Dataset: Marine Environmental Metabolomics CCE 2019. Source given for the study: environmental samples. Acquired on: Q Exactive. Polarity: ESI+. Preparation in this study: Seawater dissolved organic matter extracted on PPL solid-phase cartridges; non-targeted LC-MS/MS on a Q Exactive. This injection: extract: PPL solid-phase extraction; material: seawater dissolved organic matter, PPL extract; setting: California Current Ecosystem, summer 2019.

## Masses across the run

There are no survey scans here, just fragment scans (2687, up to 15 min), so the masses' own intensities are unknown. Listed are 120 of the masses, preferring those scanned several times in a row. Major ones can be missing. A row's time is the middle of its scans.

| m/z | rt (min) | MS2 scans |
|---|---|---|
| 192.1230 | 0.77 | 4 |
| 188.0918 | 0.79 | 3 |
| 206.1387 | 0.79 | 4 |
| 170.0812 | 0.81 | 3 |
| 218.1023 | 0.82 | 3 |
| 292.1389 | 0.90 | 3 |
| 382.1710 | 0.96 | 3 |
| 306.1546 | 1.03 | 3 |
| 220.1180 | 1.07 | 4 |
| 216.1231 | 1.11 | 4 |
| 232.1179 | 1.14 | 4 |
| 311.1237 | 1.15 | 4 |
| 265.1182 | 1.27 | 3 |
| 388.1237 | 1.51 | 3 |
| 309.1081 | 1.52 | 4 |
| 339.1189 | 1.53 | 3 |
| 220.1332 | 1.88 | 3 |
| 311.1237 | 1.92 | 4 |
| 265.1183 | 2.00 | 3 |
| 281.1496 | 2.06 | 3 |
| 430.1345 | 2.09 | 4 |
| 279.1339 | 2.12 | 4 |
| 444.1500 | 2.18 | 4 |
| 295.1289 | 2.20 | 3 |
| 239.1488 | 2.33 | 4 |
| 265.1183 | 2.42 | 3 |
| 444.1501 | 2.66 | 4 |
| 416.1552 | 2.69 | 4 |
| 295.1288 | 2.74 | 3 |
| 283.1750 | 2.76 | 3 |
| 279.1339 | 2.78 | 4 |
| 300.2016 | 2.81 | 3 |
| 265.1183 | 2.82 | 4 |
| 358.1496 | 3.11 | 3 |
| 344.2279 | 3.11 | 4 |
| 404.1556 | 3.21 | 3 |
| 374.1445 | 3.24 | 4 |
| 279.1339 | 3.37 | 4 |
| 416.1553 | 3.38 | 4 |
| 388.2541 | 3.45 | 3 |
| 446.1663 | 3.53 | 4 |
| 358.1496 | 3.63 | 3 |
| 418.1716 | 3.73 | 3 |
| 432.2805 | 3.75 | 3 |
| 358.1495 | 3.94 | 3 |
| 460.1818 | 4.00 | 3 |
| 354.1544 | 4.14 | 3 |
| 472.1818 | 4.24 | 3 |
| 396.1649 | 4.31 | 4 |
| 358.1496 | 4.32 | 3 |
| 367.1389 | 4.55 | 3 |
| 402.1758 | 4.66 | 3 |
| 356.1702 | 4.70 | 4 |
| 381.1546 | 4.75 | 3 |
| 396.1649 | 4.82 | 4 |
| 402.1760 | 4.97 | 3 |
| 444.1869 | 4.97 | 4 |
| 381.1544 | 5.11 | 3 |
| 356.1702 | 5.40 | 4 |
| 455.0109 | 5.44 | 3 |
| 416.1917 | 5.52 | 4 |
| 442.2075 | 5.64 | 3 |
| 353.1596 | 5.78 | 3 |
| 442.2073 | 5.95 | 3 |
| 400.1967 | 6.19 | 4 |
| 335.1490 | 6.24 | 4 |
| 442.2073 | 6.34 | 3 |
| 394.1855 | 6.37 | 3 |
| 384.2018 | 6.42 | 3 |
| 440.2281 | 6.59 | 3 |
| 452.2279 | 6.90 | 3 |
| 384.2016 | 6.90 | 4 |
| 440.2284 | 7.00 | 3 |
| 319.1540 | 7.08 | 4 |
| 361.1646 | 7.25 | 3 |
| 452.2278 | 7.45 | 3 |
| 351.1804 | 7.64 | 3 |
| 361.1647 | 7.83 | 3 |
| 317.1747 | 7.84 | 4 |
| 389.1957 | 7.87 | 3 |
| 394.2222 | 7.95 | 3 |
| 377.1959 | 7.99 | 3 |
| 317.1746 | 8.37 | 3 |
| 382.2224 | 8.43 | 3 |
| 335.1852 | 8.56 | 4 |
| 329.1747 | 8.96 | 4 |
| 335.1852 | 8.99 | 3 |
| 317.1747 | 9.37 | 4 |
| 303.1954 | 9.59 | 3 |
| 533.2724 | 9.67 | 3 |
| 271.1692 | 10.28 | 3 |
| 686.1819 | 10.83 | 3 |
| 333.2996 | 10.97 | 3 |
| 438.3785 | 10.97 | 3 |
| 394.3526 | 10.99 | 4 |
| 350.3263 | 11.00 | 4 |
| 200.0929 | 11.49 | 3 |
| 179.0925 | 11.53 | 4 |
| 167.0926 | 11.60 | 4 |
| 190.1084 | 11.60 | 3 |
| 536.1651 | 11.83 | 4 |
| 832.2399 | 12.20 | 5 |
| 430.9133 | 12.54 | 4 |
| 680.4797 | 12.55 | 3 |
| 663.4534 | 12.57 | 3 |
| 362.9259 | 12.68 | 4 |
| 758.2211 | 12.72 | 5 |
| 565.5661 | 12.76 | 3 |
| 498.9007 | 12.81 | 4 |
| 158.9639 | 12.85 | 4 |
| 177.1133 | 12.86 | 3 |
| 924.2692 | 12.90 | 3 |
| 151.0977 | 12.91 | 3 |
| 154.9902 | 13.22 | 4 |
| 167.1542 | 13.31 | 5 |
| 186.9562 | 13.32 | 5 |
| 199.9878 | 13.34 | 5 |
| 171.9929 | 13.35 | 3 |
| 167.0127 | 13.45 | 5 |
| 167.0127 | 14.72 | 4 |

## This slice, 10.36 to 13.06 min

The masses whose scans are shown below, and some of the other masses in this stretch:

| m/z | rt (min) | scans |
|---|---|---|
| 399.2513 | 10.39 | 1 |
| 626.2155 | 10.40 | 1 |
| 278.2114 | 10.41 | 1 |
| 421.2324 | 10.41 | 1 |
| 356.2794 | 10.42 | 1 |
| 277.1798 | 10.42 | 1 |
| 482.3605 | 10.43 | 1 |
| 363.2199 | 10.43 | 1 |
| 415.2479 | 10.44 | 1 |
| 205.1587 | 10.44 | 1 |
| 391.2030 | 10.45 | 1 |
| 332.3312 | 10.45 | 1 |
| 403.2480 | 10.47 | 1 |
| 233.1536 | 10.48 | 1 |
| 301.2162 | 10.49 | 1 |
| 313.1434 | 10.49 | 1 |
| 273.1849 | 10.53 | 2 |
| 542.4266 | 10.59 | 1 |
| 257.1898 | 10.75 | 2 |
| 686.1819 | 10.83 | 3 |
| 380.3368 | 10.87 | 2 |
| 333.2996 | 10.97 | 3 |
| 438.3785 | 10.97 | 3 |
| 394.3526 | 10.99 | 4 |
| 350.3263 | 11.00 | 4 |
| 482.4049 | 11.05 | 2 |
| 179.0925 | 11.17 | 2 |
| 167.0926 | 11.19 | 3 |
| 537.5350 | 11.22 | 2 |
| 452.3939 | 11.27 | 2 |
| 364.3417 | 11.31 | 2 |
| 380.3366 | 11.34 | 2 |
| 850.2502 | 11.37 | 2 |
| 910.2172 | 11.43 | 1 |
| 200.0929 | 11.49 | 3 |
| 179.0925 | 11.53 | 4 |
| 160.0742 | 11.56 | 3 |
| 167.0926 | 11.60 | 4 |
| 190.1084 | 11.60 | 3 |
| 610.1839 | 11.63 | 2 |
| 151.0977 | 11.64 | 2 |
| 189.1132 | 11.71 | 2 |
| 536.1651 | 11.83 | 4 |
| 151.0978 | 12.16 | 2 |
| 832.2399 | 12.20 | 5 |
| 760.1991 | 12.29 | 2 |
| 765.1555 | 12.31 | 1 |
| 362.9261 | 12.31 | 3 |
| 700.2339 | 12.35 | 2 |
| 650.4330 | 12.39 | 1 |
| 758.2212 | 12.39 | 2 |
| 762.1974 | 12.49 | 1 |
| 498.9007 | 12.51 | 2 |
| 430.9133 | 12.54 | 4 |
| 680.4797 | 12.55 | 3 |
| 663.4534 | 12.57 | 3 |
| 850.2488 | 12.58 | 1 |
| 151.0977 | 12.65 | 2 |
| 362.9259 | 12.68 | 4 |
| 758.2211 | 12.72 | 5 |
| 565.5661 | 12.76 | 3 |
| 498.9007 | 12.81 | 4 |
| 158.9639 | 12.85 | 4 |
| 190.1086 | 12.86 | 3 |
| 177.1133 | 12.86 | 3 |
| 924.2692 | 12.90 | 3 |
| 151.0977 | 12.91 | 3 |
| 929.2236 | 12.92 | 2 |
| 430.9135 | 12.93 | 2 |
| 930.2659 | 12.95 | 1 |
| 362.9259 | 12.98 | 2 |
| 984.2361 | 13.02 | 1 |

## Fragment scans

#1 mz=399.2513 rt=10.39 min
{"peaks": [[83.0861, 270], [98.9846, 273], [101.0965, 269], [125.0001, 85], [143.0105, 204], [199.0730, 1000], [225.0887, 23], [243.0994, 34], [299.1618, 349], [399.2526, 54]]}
Tri(butoxyethyl)phosphate, C18H39O7P, [M+H]+, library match (level 2). SMILES CCCCOCCOP(=O)(OCCOCCCC)OCCOCCCC. Belongs to Organic acids and derivatives / Organic phosphoric acids and derivatives.
Annotated peaks:
  399.2526 = C18H40O7P+ (precursor)
  243.0994 = C8H20O6P+
  225.0887 = C8H18O5P+
  199.0730 = C6H16O5P+
  143.0105 = C2H8O5P+
  125.0001 = C2H6O4P+
  101.0965 = C6H13O+
  98.9846 = H4O4P+
  83.0861 = C6H11+

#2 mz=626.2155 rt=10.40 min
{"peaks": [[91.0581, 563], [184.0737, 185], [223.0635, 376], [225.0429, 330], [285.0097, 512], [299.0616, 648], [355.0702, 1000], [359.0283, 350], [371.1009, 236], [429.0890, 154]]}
Reads as siloxane background ion.

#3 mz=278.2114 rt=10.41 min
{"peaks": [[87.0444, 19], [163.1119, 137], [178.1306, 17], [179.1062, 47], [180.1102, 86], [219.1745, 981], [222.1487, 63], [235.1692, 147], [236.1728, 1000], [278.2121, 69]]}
Best ion formula, uncertain: C17H28NO2+.
Annotated peaks:
  278.2121 = C17H28NO2+ (precursor)
  235.1692 = C15H23O2+
  222.1487 = C13H20NO2+
  219.1745 = C15H23O+
  163.1119 = C11H15O+

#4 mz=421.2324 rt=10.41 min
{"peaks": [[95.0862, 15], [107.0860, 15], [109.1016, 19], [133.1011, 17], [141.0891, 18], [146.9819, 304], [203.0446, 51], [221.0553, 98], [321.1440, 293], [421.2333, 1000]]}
Comes out with scan 1, and the two masses fit one molecule, C18H39O7P, as [M+H]+ there and [M+Na]+ here. So this ion is probably C18H39NaO7P+.
Possible structures for C18H39O7P [M+Na]+ (probability):
  Tri(butoxyethyl)phosphate, CCCCOCCOP(=O)(OCCOCCCC)OCCOCCCC: 17%
  something else: 83%
Annotated peaks:
  421.2333 = C18H39NaO7P+ (precursor)
  321.1440 = C12H27NaO6P+
  221.0553 = C6H15NaO5P+
  203.0446 = C6H13NaO4P+
  146.9819 = C2H5NaO4P+
  141.0891 = C6H14NaO2+
  133.1011 = C10H13+
  109.1016 = C8H13+
  107.0860 = C8H11+
  95.0862 = C7H11+

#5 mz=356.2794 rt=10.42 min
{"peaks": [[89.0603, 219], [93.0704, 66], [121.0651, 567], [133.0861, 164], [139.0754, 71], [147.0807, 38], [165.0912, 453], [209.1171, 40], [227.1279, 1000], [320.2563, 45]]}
The ion is C20H38NO4+. Likely class: Benzene and substituted derivatives.
Annotated peaks:
  227.1279 = C12H19O4+
  165.0912 = C10H13O2+
  139.0754 = C8H11O2+
  121.0651 = C8H9O+
  93.0704 = C7H9+

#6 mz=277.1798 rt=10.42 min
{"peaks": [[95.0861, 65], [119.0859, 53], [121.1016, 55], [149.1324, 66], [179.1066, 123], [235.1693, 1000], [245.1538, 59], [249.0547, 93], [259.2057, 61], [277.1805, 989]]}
The ion is C17H25O3+.
Annotated peaks:
  277.1805 = C17H25O3+ (precursor)
  245.1538 = C16H21O2+
  235.1693 = C15H23O2+
  179.1066 = C11H15O2+
  149.1324 = C11H17+
  121.1016 = C9H13+
  119.0859 = C9H11+
  95.0861 = C7H11+

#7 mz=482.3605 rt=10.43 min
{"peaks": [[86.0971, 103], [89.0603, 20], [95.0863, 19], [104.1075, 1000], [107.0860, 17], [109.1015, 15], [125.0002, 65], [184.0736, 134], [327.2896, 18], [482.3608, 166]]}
Probably LPC O-16:0, C24H52NO6P, as [M+H]+.
Annotated peaks:
  482.3608 = C24H53NO6P+ (precursor)
  184.0736 = C5H15NO4P+
  125.0002 = C2H6O4P+
  104.1075 = C5H14NO+
  86.0971 = C5H12N+

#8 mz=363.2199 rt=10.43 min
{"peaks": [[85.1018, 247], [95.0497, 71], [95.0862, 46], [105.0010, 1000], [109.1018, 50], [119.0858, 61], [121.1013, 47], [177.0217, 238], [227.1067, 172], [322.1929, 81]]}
C18H35O5S+; most likely C18H34O5S as [M+H]+. No structure assigned. Likely class: Carboxylic acids and derivatives. This scan alone may not settle the call.
Possible structures for C18H34O5S [M+H]+ (probability):
  CCCCCCCCCCCCOC(=O)CCS(=O)CCC(=O)O (in silico): 11%
  something else: 89%
Annotated peaks:
  177.0217 = C6H9O4S+
  121.1013 = C9H13+
  119.0858 = C9H11+
  109.1018 = C8H13+
  105.0010 = C3H5O2S+
  95.0862 = C7H11+
  95.0497 = C6H7O+
  85.1018 = C6H13+

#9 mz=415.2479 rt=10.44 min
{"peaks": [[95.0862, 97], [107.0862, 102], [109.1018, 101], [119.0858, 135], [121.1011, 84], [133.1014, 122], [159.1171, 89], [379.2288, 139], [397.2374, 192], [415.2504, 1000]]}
The ion is C25H35O5+.
Annotated peaks:
  415.2504 = C25H35O5+ (precursor)
  397.2374 = C25H33O4+
  379.2288 = C25H31O3+
  159.1171 = C12H15+
  133.1014 = C10H13+
  121.1011 = C9H13+
  119.0858 = C9H11+
  109.1018 = C8H13+
  107.0862 = C8H11+
  95.0862 = C7H11+

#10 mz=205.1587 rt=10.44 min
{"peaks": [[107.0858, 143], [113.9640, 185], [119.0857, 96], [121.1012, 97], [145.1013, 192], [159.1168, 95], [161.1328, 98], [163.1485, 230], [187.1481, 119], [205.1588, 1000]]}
The ion is C14H21O+.
Annotated peaks:
  205.1588 = C14H21O+ (precursor)
  187.1481 = C14H19+
  163.1485 = C12H19+
  161.1328 = C12H17+
  159.1168 = C12H15+
  121.1012 = C9H13+
  119.0857 = C9H11+
  107.0858 = C8H11+

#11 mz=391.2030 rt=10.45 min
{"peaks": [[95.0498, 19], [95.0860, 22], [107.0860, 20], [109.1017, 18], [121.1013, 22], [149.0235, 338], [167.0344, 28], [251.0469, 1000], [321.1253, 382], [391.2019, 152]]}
C22H32O4P+; most likely C22H31O4P as [M+H]+. No structure assigned.
Possible structures for C22H31O4P [M+H]+ (probability):
  bis[4-(2-methylbutan-2-yl)phenyl] hydrogen phosphate, CCC(C)(C)c1ccc(OP(=O)(O)Oc2ccc(C(C)(C)CC)cc2)cc1: 11%
  something else: 89%
Annotated peaks:
  391.2019 = C22H32O4P+ (precursor)
  321.1253 = C17H22O4P+
  251.0469 = C12H12O4P+

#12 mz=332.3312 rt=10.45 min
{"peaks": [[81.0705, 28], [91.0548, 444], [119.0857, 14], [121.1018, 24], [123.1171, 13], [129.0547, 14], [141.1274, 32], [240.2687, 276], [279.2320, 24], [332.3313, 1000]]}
Benzyl-dimethyl-tetradecylammonium, CCCCCCCCCCCCCC[N+](C)(C)Cc1ccccc1 or a close isomer (C23H42N, [M]+).
Annotated peaks:
  332.3313 = C23H42N+ (precursor)
  240.2687 = C16H34N+
  121.1018 = C9H13+
  91.0548 = C7H7+
  81.0705 = C6H9+

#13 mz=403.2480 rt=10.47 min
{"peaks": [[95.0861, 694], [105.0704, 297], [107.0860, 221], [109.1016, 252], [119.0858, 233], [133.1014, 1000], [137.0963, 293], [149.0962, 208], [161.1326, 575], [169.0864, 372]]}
The ion is C24H35O5+.
Annotated peaks:
  169.0864 = C9H13O3+
  161.1326 = C12H17+
  149.0962 = C10H13O+
  137.0963 = C9H13O+
  133.1014 = C10H13+
  119.0858 = C9H11+
  109.1016 = C8H13+
  107.0860 = C8H11+
  105.0704 = C8H9+
  95.0861 = C7H11+

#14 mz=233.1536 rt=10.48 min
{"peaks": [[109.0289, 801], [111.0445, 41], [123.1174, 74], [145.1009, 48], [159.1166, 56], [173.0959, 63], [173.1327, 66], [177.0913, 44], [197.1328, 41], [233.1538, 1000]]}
The ion is C15H21O2+.
Annotated peaks:
  233.1538 = C15H21O2+ (precursor)
  197.1328 = C15H17+
  177.0913 = C11H13O2+
  173.1327 = C13H17+
  173.0959 = C12H13O+
  159.1166 = C12H15+
  123.1174 = C9H15+
  111.0445 = C6H7O2+
  109.0289 = C6H5O2+

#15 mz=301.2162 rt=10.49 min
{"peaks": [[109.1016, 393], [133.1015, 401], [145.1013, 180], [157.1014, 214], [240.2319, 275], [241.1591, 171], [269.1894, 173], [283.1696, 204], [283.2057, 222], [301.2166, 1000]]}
The ion is C20H29O2+.
Annotated peaks:
  301.2166 = C20H29O2+ (precursor)
  283.2057 = C20H27O+
  241.1591 = C17H21O+
  157.1014 = C12H13+
  133.1015 = C10H13+
  109.1016 = C8H13+

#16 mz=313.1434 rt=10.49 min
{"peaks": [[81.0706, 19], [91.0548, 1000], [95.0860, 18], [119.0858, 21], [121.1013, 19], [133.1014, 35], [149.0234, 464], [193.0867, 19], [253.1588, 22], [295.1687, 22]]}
Benzyl butyl phthalate, CCCCOC(=O)c1ccccc1C(=O)OCc1ccccc1 or a close isomer (C19H20O4, [M+H]+). Likely class: Benzene and substituted derivatives.
Annotated peaks:
  149.0234 = C8H5O3+
  91.0548 = C7H7+

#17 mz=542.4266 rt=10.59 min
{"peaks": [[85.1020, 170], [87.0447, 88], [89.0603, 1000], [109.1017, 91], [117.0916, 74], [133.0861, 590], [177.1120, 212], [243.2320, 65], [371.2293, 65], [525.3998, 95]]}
C27H60NO9+; most likely C27H56O9 as [M+NH4]+. No structure assigned. Likely class: Organooxygen compounds.
Possible structures for C27H56O9 [M+NH4]+ (probability):
  CCCCCCCCCCCOCCOCCOCCOCCOCCOCCOCCOCCO: 52%
  something else: 48%
Annotated peaks:
  525.3998 = C27H57O9+
  371.2293 = C16H35O9+
  243.2320 = C15H31O2+
  177.1120 = C8H17O4+
  133.0861 = C6H13O3+
  117.0916 = C6H13O2+
  109.1017 = C8H13+
  89.0603 = C4H9O2+
  87.0447 = C4H7O2+
  85.1020 = C6H13+

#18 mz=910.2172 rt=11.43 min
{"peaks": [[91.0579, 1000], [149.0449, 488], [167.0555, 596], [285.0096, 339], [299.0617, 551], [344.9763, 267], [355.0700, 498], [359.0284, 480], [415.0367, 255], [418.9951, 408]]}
Reads as siloxane background ion.

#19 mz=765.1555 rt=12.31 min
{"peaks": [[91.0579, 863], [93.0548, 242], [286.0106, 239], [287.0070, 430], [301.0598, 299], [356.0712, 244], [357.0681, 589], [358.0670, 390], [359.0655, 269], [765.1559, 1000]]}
Small ions: 93.0548 C3H9O3+.

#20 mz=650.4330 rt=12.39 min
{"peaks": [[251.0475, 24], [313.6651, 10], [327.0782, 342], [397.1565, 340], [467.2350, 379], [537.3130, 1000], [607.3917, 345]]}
Tentative formulas, best first: C40H61NO4P+, score 0.20.

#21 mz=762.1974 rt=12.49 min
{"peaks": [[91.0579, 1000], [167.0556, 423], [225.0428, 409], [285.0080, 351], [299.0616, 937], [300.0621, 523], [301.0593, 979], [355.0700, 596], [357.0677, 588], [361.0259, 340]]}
Unassigned.

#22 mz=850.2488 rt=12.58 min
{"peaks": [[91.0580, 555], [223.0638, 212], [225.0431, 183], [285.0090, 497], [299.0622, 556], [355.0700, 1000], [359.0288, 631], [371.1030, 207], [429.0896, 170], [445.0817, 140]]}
Reads as siloxane background ion.

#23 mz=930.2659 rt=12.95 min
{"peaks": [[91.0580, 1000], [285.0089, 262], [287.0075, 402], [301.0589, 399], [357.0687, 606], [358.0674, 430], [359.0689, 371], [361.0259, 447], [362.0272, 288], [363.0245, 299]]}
No confident match or formula.

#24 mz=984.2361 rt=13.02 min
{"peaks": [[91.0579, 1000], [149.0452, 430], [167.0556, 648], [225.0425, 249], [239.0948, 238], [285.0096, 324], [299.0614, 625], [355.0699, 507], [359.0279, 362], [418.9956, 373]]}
Reads as siloxane background ion.

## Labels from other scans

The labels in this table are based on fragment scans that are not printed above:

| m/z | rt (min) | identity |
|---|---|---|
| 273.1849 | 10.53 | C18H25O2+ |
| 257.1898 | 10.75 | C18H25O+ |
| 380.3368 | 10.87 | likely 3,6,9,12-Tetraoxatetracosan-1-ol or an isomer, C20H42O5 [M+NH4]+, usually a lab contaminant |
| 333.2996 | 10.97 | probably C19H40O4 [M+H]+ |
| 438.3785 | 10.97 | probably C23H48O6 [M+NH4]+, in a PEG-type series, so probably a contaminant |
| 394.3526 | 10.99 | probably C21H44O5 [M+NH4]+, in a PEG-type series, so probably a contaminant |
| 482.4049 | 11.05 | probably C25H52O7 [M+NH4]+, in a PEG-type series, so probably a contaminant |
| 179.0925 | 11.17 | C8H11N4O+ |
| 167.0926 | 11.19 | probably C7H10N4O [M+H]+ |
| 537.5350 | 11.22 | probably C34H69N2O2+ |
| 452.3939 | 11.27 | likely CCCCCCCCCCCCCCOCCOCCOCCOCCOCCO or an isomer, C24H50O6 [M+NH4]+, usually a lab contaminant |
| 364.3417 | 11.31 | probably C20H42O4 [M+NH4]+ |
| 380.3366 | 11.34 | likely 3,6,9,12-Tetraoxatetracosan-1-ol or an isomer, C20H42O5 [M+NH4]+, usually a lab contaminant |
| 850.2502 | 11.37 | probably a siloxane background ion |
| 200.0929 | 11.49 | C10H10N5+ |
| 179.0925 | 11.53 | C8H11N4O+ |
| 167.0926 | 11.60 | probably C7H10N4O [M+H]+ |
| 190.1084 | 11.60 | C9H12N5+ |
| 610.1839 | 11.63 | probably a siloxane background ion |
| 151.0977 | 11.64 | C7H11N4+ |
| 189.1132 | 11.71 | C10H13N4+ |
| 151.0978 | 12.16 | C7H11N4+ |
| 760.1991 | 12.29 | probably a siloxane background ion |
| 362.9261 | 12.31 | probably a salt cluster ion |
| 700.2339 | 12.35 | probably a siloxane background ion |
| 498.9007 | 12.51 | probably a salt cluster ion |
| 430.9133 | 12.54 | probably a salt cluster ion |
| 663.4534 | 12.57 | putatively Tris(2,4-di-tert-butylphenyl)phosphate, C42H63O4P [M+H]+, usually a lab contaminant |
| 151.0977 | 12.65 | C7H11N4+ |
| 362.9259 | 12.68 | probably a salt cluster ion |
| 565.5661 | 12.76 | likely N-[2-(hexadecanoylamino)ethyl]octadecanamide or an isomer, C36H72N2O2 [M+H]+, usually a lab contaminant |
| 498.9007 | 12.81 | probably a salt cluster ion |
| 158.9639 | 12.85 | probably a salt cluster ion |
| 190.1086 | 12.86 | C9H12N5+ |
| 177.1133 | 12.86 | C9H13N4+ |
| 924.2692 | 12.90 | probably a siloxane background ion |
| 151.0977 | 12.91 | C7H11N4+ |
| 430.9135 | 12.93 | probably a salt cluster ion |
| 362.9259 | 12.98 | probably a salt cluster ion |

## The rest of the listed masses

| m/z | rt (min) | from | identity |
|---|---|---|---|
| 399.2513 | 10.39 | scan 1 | putatively Tri(butoxyethyl)phosphate, C18H39O7P [M+H]+, usually a lab contaminant |
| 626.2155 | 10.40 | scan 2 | probably a siloxane background ion |
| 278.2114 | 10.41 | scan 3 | tentatively C17H28NO2+ |
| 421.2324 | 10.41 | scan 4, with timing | probably [M+Na]+ of the molecule that gives 399.2513 (putatively Tri(butoxyethyl)phosphate), usually a lab contaminant |
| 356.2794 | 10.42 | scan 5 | C20H38NO4+ |
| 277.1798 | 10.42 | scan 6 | C17H25O3+ |
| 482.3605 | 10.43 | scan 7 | likely LPC O-16:0, C24H52NO6P [M+H]+ |
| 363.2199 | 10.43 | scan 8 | probably C18H34O5S [M+H]+ |
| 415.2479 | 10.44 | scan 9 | C25H35O5+ |
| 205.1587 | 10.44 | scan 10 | C14H21O+ |
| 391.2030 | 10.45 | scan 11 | probably C22H31O4P [M+H]+ |
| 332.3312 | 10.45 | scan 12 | Benzyl-dimethyl-tetradecylammonium or an isomer, C23H42N [M]+, usually a lab contaminant |
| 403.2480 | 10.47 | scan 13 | C24H35O5+ |
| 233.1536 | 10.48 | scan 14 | C15H21O2+ |
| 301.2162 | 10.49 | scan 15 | C20H29O2+ |
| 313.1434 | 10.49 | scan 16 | Benzyl butyl phthalate or an isomer, C19H20O4 [M+H]+, usually a lab contaminant |
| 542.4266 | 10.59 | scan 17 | probably C27H56O9 [M+NH4]+ |
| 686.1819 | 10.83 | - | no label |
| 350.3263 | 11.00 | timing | probably [M+NH4]+ of the molecule that gives 333.2996 (C19H40O4) |
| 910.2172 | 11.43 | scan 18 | probably a siloxane background ion |
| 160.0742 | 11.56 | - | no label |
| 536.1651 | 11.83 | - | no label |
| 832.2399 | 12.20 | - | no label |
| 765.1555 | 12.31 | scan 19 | no label |
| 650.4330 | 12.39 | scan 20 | no label |
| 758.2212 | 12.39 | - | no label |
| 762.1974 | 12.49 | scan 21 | no label |
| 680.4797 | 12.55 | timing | probably [M+NH4]+ of the molecule that gives 663.4534 (putatively Tris(2,4-di-tert-butylphenyl)phosphate), usually a lab contaminant |
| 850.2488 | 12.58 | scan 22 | probably a siloxane background ion |
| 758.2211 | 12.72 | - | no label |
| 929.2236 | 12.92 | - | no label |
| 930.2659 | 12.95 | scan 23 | no label |
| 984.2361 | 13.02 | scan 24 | probably a siloxane background ion |

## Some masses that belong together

- At 10.39 min, 2 masses probably come from one molecule, putatively Tri(butoxyethyl)phosphate (C18H39O7P), usually a lab contaminant: 399.2513 [M+H]+ and 421.2324 [M+Na]+.
- At 10.97 min, 2 masses probably come from one molecule, C19H40O4: 333.2996 [M+H]+ and 350.3263 [M+NH4]+.
- At 12.57 min, 2 masses probably come from one molecule, putatively Tris(2,4-di-tert-butylphenyl)phosphate (C42H63O4P), usually a lab contaminant: 663.4534 [M+H]+ and 680.4797 [M+NH4]+.